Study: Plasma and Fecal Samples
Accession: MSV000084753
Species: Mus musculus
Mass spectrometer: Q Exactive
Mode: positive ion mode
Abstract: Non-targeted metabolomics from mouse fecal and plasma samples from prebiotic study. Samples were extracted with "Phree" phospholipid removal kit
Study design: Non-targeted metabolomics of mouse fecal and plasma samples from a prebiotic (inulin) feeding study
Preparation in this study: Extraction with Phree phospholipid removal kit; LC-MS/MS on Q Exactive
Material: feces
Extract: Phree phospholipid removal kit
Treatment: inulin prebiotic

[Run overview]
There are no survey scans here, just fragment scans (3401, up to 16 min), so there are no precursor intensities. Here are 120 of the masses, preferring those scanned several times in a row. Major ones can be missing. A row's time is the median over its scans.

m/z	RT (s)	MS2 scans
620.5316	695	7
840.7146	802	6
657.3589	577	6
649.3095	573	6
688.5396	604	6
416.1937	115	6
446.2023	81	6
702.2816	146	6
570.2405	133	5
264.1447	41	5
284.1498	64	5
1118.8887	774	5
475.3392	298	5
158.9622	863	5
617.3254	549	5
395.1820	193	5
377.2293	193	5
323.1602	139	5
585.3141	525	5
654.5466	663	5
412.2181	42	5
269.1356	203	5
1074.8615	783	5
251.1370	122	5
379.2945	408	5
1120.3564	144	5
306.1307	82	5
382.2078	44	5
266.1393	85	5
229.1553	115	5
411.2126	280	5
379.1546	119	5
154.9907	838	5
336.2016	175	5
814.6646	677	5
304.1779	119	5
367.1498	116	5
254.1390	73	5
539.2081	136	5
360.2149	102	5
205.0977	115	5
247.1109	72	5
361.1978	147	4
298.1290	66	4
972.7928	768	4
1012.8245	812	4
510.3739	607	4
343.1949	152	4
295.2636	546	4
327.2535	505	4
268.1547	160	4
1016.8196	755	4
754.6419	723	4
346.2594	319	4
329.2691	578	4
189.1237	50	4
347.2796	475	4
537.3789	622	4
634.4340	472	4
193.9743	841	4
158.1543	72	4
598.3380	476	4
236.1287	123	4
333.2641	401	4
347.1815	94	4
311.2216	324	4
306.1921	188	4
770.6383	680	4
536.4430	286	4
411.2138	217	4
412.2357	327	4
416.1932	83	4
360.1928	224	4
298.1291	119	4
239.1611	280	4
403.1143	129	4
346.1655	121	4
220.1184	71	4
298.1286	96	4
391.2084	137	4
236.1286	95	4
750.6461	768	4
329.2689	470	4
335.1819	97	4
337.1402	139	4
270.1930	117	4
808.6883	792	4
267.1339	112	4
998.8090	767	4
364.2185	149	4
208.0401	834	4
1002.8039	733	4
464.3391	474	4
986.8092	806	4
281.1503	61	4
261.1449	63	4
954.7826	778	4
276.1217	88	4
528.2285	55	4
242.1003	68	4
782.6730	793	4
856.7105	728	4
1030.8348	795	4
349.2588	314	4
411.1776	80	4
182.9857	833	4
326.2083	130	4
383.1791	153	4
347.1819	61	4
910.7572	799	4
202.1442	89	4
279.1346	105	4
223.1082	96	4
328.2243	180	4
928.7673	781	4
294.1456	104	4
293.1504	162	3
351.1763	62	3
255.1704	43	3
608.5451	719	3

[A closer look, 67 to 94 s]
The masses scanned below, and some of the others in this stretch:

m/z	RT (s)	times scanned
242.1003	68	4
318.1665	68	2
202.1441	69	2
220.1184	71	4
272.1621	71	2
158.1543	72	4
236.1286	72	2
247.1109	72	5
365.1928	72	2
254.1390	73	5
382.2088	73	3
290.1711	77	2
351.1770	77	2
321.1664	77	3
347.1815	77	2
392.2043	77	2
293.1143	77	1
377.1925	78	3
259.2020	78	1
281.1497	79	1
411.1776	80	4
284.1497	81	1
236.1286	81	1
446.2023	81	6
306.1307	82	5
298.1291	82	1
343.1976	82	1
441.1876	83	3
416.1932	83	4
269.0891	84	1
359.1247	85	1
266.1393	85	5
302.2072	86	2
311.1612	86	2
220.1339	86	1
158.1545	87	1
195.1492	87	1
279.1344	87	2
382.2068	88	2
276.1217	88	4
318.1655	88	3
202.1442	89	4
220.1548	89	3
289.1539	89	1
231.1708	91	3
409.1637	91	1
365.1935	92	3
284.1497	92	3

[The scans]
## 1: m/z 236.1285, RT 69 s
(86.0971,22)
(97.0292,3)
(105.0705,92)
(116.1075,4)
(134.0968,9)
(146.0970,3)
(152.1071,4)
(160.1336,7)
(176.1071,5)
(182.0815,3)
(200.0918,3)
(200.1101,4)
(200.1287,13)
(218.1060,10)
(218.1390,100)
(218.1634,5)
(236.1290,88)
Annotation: Best ion formula, uncertain: C13H18NO3+.
Structure candidates for C13H17NO3 [M+H]+, most likely first: 4-hydroxy-1-(2-phenylethyl)pyrrolidine-2-carboxylic acid, O=C(O)C1CC(O)CN1CCc1ccccc1: 26%; 4-oxo-3-(2-phenylethylamino)pentanoic acid, CC(=O)C(CC(=O)O)NCCc1ccccc1: 3%; something else: 71%
Peaks: 86.0971: C5H12N+; 105.0705: C8H9+; 134.0968: C9H12N+; 176.1071: C11H14NO+; 236.1290: C13H18NO3+ (precursor)

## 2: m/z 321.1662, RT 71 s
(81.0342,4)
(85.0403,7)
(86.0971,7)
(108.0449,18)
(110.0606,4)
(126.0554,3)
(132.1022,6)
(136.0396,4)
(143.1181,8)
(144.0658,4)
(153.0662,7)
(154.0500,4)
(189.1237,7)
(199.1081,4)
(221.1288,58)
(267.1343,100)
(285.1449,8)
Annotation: Best ion formula, uncertain: C13H25N2O7+.
Peaks: 85.0403: C3H5N2O+; 86.0971: C5H12N+; 108.0449: C6H6NO+; 132.1022: C6H14NO2+; 143.1181: C7H15N2O+; 153.0662: C7H9N2O2+; 189.1237: C8H17N2O3+; 221.1288: C12H17N2O2+; 267.1343: C13H19N2O4+; 285.1449: C13H21N2O5+

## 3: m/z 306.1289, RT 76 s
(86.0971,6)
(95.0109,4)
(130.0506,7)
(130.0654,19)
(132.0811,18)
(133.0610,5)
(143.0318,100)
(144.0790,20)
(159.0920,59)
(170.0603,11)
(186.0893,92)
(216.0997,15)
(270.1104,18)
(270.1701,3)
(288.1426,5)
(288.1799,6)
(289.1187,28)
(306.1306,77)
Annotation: Small ions: 159.0920 C10H11N2+, 132.0811 C9H10N+, 130.0654 C9H8N+, 130.0506 C5H8NO3+, 86.0971 C5H12N+.

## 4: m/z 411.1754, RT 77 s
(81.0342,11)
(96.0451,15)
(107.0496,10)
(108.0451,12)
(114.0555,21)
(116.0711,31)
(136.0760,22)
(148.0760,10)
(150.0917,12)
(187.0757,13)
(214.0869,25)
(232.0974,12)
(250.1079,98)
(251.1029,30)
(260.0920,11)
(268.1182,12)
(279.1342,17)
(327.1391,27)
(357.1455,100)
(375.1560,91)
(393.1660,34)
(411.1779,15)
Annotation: Best ion formula, uncertain: C19H27N2O8+.
Structure candidates for C19H26N2O8 [M+H]+, most likely first: O=C(O)C1CCCN1C(=O)C(Cc1ccc(O)cc1)NCC1(O)OCC(O)C1O (in silico): 15%; something else: 85%
Peaks: 81.0342: C5H5O+; 96.0451: C5H6NO+; 107.0496: C7H7O+; 108.0451: C6H6NO+; 114.0555: C5H8NO2+; 116.0711: C5H10NO2+; 136.0760: C8H10NO+; 148.0760: C9H10NO+; 150.0917: C9H12NO+; 187.0757: C12H11O2+; 214.0869: C13H12NO2+; 232.0974: C13H14NO3+; 250.1079: C13H16NO4+; 251.1029: C12H15N2O4+; 260.0920: C14H14NO4+; 268.1182: C13H18NO5+; 279.1342: C14H19N2O4+; 357.1455: C19H21N2O5+; 375.1560: C19H23N2O6+; 393.1660: C19H25N2O7+; 411.1779: C19H27N2O8+ (precursor)

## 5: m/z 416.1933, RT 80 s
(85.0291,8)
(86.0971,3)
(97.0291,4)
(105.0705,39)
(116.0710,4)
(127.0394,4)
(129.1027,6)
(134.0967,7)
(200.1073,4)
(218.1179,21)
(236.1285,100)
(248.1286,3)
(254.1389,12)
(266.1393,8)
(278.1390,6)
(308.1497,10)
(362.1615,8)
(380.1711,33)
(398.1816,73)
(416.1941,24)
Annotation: Best ion formula, uncertain: C19H30NO9+.
Peaks: 85.0291: C4H5O2+; 97.0291: C5H5O2+; 105.0705: C8H9+; 134.0967: C9H12N+; 218.1179: C13H16NO2+; 236.1285: C13H18NO3+; 254.1389: C13H20NO4+; 266.1393: C14H20NO4+; 278.1390: C15H20NO4+; 308.1497: C16H22NO5+; 362.1615: C19H24NO6+; 380.1711: C19H26NO7+; 398.1816: C19H28NO8+; 416.1941: C19H30NO9+ (precursor)

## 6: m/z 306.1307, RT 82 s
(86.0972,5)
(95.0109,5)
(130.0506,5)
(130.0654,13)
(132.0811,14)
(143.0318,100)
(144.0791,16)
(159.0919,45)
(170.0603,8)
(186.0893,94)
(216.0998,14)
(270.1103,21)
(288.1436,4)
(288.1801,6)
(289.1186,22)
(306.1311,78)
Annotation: [M+Na]+ of C14H21NO5; a weak lead is 3,4,5,6-tetrahydroxy-2-(2-phenylethylamino)hexanal, O=CC(NCCc1ccccc1)C(O)C(O)C(O)CO or something close to it.
Structure candidates for C14H21NO5 [M+Na]+, most likely first: 3,4,5,6-tetrahydroxy-2-(2-phenylethylamino)hexanal, O=CC(NCCc1ccccc1)C(O)C(O)C(O)CO: 27%; something else: 73%
Peaks: 86.0972: C5H12N+; 95.0109: C3H4NaO2+; 130.0506: C5H8NO3+; 130.0654: C9H8N+; 132.0811: C9H10N+; 143.0318: C4H8NaO4+; 144.0791: C8H11NNa+; 170.0603: C11H8NO+; 186.0893: C10H13NNaO+; 216.0998: C11H15NNaO2+; 306.1311: C14H21NNaO5+ (precursor)

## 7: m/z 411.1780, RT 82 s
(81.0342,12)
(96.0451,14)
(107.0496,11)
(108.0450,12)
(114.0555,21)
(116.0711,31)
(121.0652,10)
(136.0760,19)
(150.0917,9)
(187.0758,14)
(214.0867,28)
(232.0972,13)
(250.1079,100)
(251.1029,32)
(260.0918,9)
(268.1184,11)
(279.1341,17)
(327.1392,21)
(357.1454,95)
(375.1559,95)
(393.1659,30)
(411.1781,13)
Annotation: Best ion formula, uncertain: C19H27N2O8+.
Structure candidates for C19H26N2O8 [M+H]+, most likely first: O=C(O)C1CCCN1C(=O)C(Cc1ccc(O)cc1)NCC1(O)OCC(O)C1O (in silico): 15%; something else: 85%
Peaks: 81.0342: C5H5O+; 96.0451: C5H6NO+; 107.0496: C7H7O+; 108.0450: C6H6NO+; 114.0555: C5H8NO2+; 116.0711: C5H10NO2+; 121.0652: C8H9O+; 136.0760: C8H10NO+; 150.0917: C9H12NO+; 187.0758: C12H11O2+; 214.0867: C13H12NO2+; 232.0972: C13H14NO3+; 250.1079: C13H16NO4+; 251.1029: C12H15N2O4+; 260.0918: C14H14NO4+; 268.1184: C13H18NO5+; 279.1341: C14H19N2O4+; 357.1454: C19H21N2O5+; 375.1559: C19H23N2O6+; 393.1659: C19H25N2O7+; 411.1781: C19H27N2O8+ (precursor)

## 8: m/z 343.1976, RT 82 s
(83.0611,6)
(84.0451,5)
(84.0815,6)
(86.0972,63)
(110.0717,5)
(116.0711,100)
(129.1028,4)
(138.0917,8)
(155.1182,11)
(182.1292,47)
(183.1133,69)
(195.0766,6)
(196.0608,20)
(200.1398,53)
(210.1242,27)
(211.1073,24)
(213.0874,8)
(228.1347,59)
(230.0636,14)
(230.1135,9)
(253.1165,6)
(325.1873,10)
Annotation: [M+H]+ of C15H26N4O5; a weak lead is Leu-Asn-Pro, CC(C)CC(N)C(=O)NC(CC(N)=O)C(=O)N1CCCC1C(=O)O or something close to it.
Peaks: 83.0611: C4H7N2+; 84.0451: C4H6NO+; 84.0815: C5H10N+; 86.0972: C5H12N+; 110.0717: C5H8N3+; 116.0711: C5H10NO2+; 129.1028: C6H13N2O+; 138.0917: C8H12NO+; 155.1182: C8H15N2O+; 182.1292: C9H16N3O+; 183.1133: C9H15N2O2+; 195.0766: C9H11N2O3+; 196.0608: C9H10NO4+; 200.1398: C9H18N3O2+; 210.1242: C10H16N3O2+; 211.1073: C10H15N2O3+; 213.0874: C9H13N2O4+; 228.1347: C10H18N3O3+; 230.1135: C9H16N3O4+; 325.1873: C15H25N4O4+

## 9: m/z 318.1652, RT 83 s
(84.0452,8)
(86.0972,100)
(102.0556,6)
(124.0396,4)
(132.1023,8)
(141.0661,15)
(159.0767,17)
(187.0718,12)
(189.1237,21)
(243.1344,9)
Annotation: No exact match. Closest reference: gamma-Glutamylleucine, CC(C)CC(N=C(O)CCC(N)C(=O)O)C(=O)O ([M+H]+ 261.1445), shifted by +57.0215 (+C2H3NO). 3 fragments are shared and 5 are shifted. That gives C13H23N3O6 ([M+H]+). Treat the relationship as a lead only.
Peaks: 84.0452: C4H6NO+; 86.0972: C5H12N+; 102.0556: C4H8NO2+; 132.1023: C6H14NO2+; 141.0661: C6H9N2O2+; 159.0767: C6H11N2O3+; 187.0718: C7H11N2O4+; 189.1237: C8H17N2O3+; 243.1344: C11H19N2O4+

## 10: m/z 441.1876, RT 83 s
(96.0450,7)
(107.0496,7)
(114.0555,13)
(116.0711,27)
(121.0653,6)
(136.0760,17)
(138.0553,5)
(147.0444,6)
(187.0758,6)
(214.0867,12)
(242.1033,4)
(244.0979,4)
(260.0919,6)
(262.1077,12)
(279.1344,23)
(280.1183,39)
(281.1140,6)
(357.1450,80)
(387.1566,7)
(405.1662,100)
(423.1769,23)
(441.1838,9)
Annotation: Ion C20H29N2O9+, likely [M+H]+ of C20H28N2O9; structure open.
Structure candidates for C20H28N2O9 [M+H]+, most likely first: O=C(CNC(Cc1ccc(O)cc1)C(=O)N1CCCC1C(=O)O)C(O)C(O)C(O)CO (in silico): 9%; O=C(O)C1CCCN1C(=O)C(Cc1ccc(O)cc1)NCC1(O)OC(CO)C(O)C1O (in silico): 5%; something else: 86%
Peaks: 96.0450: C5H6NO+; 107.0496: C7H7O+; 114.0555: C5H8NO2+; 116.0711: C5H10NO2+; 121.0653: C8H9O+; 136.0760: C8H10NO+; 138.0553: C7H8NO2+; 147.0444: C9H7O2+; 187.0758: C12H11O2+; 214.0867: C13H12NO2+; 242.1033: C11H16NO5+; 244.0979: C14H14NO3+; 260.0919: C14H14NO4+; 262.1077: C14H16NO4+; 279.1344: C14H19N2O4+; 280.1183: C14H18NO5+; 281.1140: C13H17N2O5+; 357.1450: C19H21N2O5+; 387.1566: C20H23N2O6+; 405.1662: C20H25N2O7+; 423.1769: C20H27N2O8+; 441.1838: C20H29N2O9+ (precursor)

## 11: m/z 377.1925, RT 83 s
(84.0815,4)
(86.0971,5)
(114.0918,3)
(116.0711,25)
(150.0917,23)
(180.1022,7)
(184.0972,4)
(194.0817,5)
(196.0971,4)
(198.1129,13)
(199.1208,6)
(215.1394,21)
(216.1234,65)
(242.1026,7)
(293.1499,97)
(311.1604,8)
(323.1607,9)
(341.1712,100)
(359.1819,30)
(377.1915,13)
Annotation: Ion C16H29N2O8+, likely [M+H]+ of C16H28N2O8; structure open.
Structure candidates for C16H28N2O8 [M+H]+, most likely first: CC(C)C(NCC(=O)C(O)C(O)C(O)CO)C(=O)N1CCCC1C(=O)O (in silico): 9%; CC(C)C(NCC1(O)OC(CO)C(O)C1O)C(=O)N1CCCC1C(=O)O (in silico): 5%; something else: 86%
Peaks: 84.0815: C5H10N+; 86.0971: C5H12N+; 116.0711: C5H10NO2+; 150.0917: C9H12NO+; 180.1022: C10H14NO2+; 184.0972: C9H14NO3+; 194.0817: C10H12NO3+; 196.0971: C10H14NO3+; 198.1129: C10H16NO3+; 215.1394: C10H19N2O3+; 216.1234: C10H18NO4+; 242.1026: C11H16NO5+; 293.1499: C15H21N2O4+; 311.1604: C15H23N2O5+; 323.1607: C16H23N2O5+; 341.1712: C16H25N2O6+; 359.1819: C16H27N2O7+; 377.1915: C16H29N2O8+ (precursor)

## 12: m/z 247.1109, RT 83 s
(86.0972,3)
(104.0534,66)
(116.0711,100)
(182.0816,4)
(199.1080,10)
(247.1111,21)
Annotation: Likely Methionylproline, CSCCC(N)C(=O)N1CCCC1C(=O)O or a close isomer (C10H18N2O3S, [M+H]+).
Peaks: 104.0534: C4H10NS+; 116.0711: C5H10NO2+; 199.1080: C9H15N2O3+; 247.1111: C10H19N2O3S+ (precursor)

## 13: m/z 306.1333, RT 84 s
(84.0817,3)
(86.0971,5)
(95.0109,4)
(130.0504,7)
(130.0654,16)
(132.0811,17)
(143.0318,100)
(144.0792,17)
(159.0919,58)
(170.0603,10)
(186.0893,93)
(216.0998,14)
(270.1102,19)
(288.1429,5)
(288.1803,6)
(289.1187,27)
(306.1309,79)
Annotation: Best ion formula, uncertain: C14H21NNaO5+. This scan alone may not settle the call.
Peaks: 86.0971: C5H12N+; 95.0109: C3H4NaO2+; 130.0504: C5H8NO3+; 130.0654: C9H8N+; 132.0811: C9H10N+; 143.0318: C4H8NaO4+; 144.0792: C8H11NNa+; 170.0603: C11H8NO+; 186.0893: C10H13NNaO+; 216.0998: C11H15NNaO2+; 306.1309: C14H21NNaO5+ (precursor)

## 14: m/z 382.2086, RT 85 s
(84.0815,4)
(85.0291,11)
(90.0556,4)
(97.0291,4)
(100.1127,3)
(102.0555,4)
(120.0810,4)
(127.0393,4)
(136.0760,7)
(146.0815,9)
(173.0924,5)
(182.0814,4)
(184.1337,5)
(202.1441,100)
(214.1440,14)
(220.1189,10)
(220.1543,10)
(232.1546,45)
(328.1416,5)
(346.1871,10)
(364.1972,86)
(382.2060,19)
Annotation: Ion C16H32NO9+, likely [M+H]+ of C16H31NO9; structure open. This scan alone may not settle the call.
Peaks: 84.0815: C5H10N+; 85.0291: C4H5O2+; 97.0291: C5H5O2+; 120.0810: C8H10N+; 136.0760: C8H10NO+; 146.0815: C6H12NO3+; 182.0814: C9H12NO3+; 184.1337: C10H18NO2+; 202.1441: C10H20NO3+; 214.1440: C11H20NO3+; 220.1189: C9H18NO5+; 220.1543: C10H22NO4+; 232.1546: C11H22NO4+; 346.1871: C16H28NO7+; 364.1972: C16H30NO8+; 382.2060: C16H32NO9+ (precursor)

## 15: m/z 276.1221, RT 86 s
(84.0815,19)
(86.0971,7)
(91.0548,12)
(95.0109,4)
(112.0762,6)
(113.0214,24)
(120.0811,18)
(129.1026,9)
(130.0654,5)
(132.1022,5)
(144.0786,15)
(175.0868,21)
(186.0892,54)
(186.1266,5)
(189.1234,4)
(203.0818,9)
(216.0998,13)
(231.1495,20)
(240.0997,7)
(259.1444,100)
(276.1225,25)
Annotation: Best ion formula, uncertain: C13H19NNaO4+.
Peaks: 84.0815: C5H10N+; 86.0971: C5H12N+; 91.0548: C7H7+; 112.0762: C6H10NO+; 113.0214: C3H6NaO3+; 120.0811: C8H10N+; 130.0654: C9H8N+; 132.1022: C6H14NO2+; 144.0786: C8H11NNa+; 186.0892: C10H13NNaO+; 186.1266: C11H17NNa+; 216.0998: C11H15NNaO2+; 276.1225: C13H19NNaO4+ (precursor)

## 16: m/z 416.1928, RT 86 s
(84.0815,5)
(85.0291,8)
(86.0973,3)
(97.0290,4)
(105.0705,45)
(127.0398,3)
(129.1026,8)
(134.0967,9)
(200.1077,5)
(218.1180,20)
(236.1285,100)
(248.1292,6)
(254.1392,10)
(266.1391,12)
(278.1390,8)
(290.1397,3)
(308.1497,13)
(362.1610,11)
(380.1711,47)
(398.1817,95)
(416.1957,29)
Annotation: Best ion formula, uncertain: C19H30NO9+.
Peaks: 84.0815: C5H10N+; 85.0291: C4H5O2+; 97.0290: C5H5O2+; 105.0705: C8H9+; 134.0967: C9H12N+; 200.1077: C13H14NO+; 218.1180: C13H16NO2+; 236.1285: C13H18NO3+; 248.1292: C14H18NO3+; 254.1392: C13H20NO4+; 266.1391: C14H20NO4+; 278.1390: C15H20NO4+; 308.1497: C16H22NO5+; 362.1610: C19H24NO6+; 380.1711: C19H26NO7+; 398.1817: C19H28NO8+; 416.1957: C19H30NO9+ (precursor)

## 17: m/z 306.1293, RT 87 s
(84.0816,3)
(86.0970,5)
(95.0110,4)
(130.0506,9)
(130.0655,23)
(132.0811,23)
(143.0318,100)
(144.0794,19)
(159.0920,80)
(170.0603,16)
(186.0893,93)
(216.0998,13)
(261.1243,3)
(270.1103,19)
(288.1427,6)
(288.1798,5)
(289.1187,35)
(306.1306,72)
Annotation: Small ions: 159.0920 C10H11N2+, 132.0811 C9H10N+, 130.0655 C9H8N+, 130.0506 C5H8NO3+.

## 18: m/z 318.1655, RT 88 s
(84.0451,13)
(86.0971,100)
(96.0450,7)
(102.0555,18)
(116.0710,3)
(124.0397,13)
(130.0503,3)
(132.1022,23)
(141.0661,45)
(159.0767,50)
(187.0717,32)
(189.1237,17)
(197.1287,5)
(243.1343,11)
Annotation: [M+H]+ of C13H23N3O6; a weak lead is Gly-Glu-Leu, CC(C)CC(NC(=O)C(CCC(=O)O)NC(=O)CN)C(=O)O or something close to it. Class: Carboxylic acids and derivatives.
Structure candidates for C13H23N3O6 [M+H]+, most likely first: Gly-Glu-Leu, CC(C)CC(NC(=O)C(CCC(=O)O)NC(=O)CN)C(=O)O: 33%; Gly-Glu-Ile, CCC(C)C(NC(=O)C(CCC(=O)O)NC(=O)CN)C(=O)O: 9%; something else: 58%
Peaks: 84.0451: C4H6NO+; 86.0971: C5H12N+; 96.0450: C5H6NO+; 102.0555: C4H8NO2+; 124.0397: C6H6NO2+; 132.1022: C6H14NO2+; 141.0661: C6H9N2O2+; 159.0767: C6H11N2O3+; 187.0717: C7H11N2O4+; 189.1237: C8H17N2O3+; 197.1287: C10H17N2O2+; 243.1343: C11H19N2O4+

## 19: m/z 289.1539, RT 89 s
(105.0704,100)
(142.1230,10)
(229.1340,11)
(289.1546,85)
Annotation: Mass differences fit C2H4O2 to 229.1340. Small ions: 142.1230 C8H16NO+, 105.0704 C8H9+. Candidate ion formulas, none certain: C16H21N2O3+, score 0.37.

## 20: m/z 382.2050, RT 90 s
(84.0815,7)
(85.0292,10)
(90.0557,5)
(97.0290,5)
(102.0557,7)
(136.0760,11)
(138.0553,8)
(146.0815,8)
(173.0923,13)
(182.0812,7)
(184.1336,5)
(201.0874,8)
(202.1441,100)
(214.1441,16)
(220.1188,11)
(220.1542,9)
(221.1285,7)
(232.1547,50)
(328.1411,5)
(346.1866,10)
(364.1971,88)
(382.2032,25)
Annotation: Ion C16H32NO9+, likely [M+H]+ of C16H31NO9; structure open. Class: Organooxygen compounds.
Peaks: 84.0815: C5H10N+; 85.0292: C4H5O2+; 90.0557: C3H8NO2+; 97.0290: C5H5O2+; 102.0557: C4H8NO2+; 136.0760: C8H10NO+; 138.0553: C7H8NO2+; 146.0815: C6H12NO3+; 182.0812: C9H12NO3+; 184.1336: C10H18NO2+; 202.1441: C10H20NO3+; 214.1441: C11H20NO3+; 220.1188: C9H18NO5+; 220.1542: C10H22NO4+; 232.1547: C11H22NO4+; 346.1866: C16H28NO7+; 364.1971: C16H30NO8+

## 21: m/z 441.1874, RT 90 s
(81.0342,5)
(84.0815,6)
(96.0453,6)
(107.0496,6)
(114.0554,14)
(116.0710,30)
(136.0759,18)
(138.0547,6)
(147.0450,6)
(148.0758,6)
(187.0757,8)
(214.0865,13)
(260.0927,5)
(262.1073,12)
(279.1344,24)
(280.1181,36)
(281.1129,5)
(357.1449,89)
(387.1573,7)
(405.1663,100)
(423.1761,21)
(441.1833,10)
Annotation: Ion C20H29N2O9+, likely [M+H]+ of C20H28N2O9; structure open.
Structure candidates for C20H28N2O9 [M+H]+, most likely first: O=C(CNC(Cc1ccc(O)cc1)C(=O)N1CCCC1C(=O)O)C(O)C(O)C(O)CO (in silico): 9%; O=C(O)C1CCCN1C(=O)C(Cc1ccc(O)cc1)NCC1(O)OC(CO)C(O)C1O (in silico): 5%; something else: 86%
Peaks: 81.0342: C5H5O+; 84.0815: C5H10N+; 96.0453: C5H6NO+; 107.0496: C7H7O+; 114.0554: C5H8NO2+; 116.0710: C5H10NO2+; 136.0759: C8H10NO+; 138.0547: C7H8NO2+; 147.0450: C9H7O2+; 148.0758: C9H10NO+; 187.0757: C12H11O2+; 214.0865: C13H12NO2+; 260.0927: C14H14NO4+; 262.1073: C14H16NO4+; 279.1344: C14H19N2O4+; 280.1181: C14H18NO5+; 281.1129: C13H17N2O5+; 357.1449: C19H21N2O5+; 387.1573: C20H23N2O6+; 405.1663: C20H25N2O7+; 423.1761: C20H27N2O8+; 441.1833: C20H29N2O9+ (precursor)

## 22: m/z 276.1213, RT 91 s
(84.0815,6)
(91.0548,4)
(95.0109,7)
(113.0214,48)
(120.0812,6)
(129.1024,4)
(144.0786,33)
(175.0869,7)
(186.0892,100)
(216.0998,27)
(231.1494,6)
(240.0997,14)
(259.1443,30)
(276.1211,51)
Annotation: Best ion formula, uncertain: C13H19NNaO4+.
Peaks: 84.0815: C5H10N+; 91.0548: C7H7+; 95.0109: C3H4NaO2+; 113.0214: C3H6NaO3+; 120.0812: C8H10N+; 144.0786: C8H11NNa+; 186.0892: C10H13NNaO+; 216.0998: C11H15NNaO2+; 276.1211: C13H19NNaO4+ (precursor)

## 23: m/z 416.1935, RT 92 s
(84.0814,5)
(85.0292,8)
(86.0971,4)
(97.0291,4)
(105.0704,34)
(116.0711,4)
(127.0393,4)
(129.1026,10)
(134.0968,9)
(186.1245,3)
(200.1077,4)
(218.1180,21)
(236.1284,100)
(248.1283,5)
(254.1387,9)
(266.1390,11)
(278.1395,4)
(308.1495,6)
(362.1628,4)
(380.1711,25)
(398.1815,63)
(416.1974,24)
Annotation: Ion C19H30NO9+, likely [M+H]+ of C19H29NO9; structure open.
Peaks: 84.0814: C5H10N+; 85.0292: C4H5O2+; 97.0291: C5H5O2+; 105.0704: C8H9+; 116.0711: C5H10NO2+; 127.0393: C6H7O3+; 134.0968: C9H12N+; 200.1077: C13H14NO+; 218.1180: C13H16NO2+; 236.1284: C13H18NO3+; 248.1283: C14H18NO3+; 254.1387: C13H20NO4+; 266.1390: C14H20NO4+; 278.1395: C15H20NO4+; 308.1495: C16H22NO5+; 380.1711: C19H26NO7+; 398.1815: C19H28NO8+; 416.1974: C19H30NO9+ (precursor)

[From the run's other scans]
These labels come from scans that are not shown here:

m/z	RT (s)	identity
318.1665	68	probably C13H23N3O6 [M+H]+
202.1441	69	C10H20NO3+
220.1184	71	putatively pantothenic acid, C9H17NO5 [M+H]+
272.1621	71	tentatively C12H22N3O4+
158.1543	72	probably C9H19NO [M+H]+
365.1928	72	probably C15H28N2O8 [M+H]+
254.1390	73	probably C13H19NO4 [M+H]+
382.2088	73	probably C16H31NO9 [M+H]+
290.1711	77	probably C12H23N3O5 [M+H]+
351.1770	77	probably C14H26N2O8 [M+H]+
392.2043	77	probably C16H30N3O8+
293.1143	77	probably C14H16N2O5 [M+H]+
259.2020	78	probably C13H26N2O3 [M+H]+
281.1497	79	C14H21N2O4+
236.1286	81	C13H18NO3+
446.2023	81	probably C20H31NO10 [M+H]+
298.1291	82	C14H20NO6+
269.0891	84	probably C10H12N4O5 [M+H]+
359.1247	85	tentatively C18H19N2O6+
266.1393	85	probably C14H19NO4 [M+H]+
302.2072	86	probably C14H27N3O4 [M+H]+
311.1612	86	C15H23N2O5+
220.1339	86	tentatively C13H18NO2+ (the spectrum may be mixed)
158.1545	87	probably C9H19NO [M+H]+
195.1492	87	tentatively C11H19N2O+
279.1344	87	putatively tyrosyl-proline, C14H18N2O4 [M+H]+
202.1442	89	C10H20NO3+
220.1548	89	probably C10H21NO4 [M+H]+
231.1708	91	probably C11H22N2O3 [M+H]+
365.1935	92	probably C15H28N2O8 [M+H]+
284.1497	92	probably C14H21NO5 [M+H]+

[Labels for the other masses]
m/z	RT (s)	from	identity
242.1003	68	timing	probably [M+Na]+ of the molecule that gives 220.1184 (putatively pantothenic acid)
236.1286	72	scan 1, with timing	probably [M+H-H2O]+ of the molecule that gives 254.1390 (C13H19NO4)
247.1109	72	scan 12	likely Methionylproline or an isomer, C10H18N2O3S [M+H]+
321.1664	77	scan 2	tentatively C13H25N2O7+
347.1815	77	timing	probably [M+H-H2O]+ of the molecule that gives 365.1928 (C15H28N2O8)
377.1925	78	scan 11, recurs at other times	probably C16H28N2O8 [M+H]+ (perhaps background, or a peak's tail)
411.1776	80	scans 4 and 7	tentatively C19H27N2O8+
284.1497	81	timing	probably [M+H]+ of the molecule that gives 306.1307 (C14H21NO5)
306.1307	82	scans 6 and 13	tentatively 3,4,5,6-tetrahydroxy-2-(2-phenylethylamino)hexanal or an isomer, C14H21NO5 [M+Na]+
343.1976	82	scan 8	tentatively Leu-Asn-Pro or an isomer, C15H26N4O5 [M+H]+
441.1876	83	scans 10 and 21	probably C20H28N2O9 [M+H]+
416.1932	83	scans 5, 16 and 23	probably C19H29NO9 [M+H]+
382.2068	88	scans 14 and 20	probably C16H31NO9 [M+H]+
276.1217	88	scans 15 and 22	tentatively C13H19NNaO4+
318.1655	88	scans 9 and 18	tentatively Gly-Glu-Leu or an isomer, C13H23N3O6 [M+H]+
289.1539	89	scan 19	unassigned
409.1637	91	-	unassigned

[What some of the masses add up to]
- At 71 s, 2 masses probably come from one molecule, putatively pantothenic acid (C9H17NO5): 220.1184 [M+H]+ and 242.1003 [M+Na]+.
- At 72 s, 2 masses probably come from one molecule, C15H28N2O8: 365.1928 [M+H]+ and 347.1815 [M+H-H2O]+.
- At 73 s, 2 masses probably come from one molecule, C13H19NO4: 254.1390 [M+H]+ and 236.1286 [M+H-H2O]+.
- At 82 s, 2 masses probably come from one molecule, tentatively 3,4,5,6-tetrahydroxy-2-(2-phenylethylamino)hexanal or an isomer (C14H21NO5): 306.1307 [M+Na]+ and 284.1497 [M+H]+.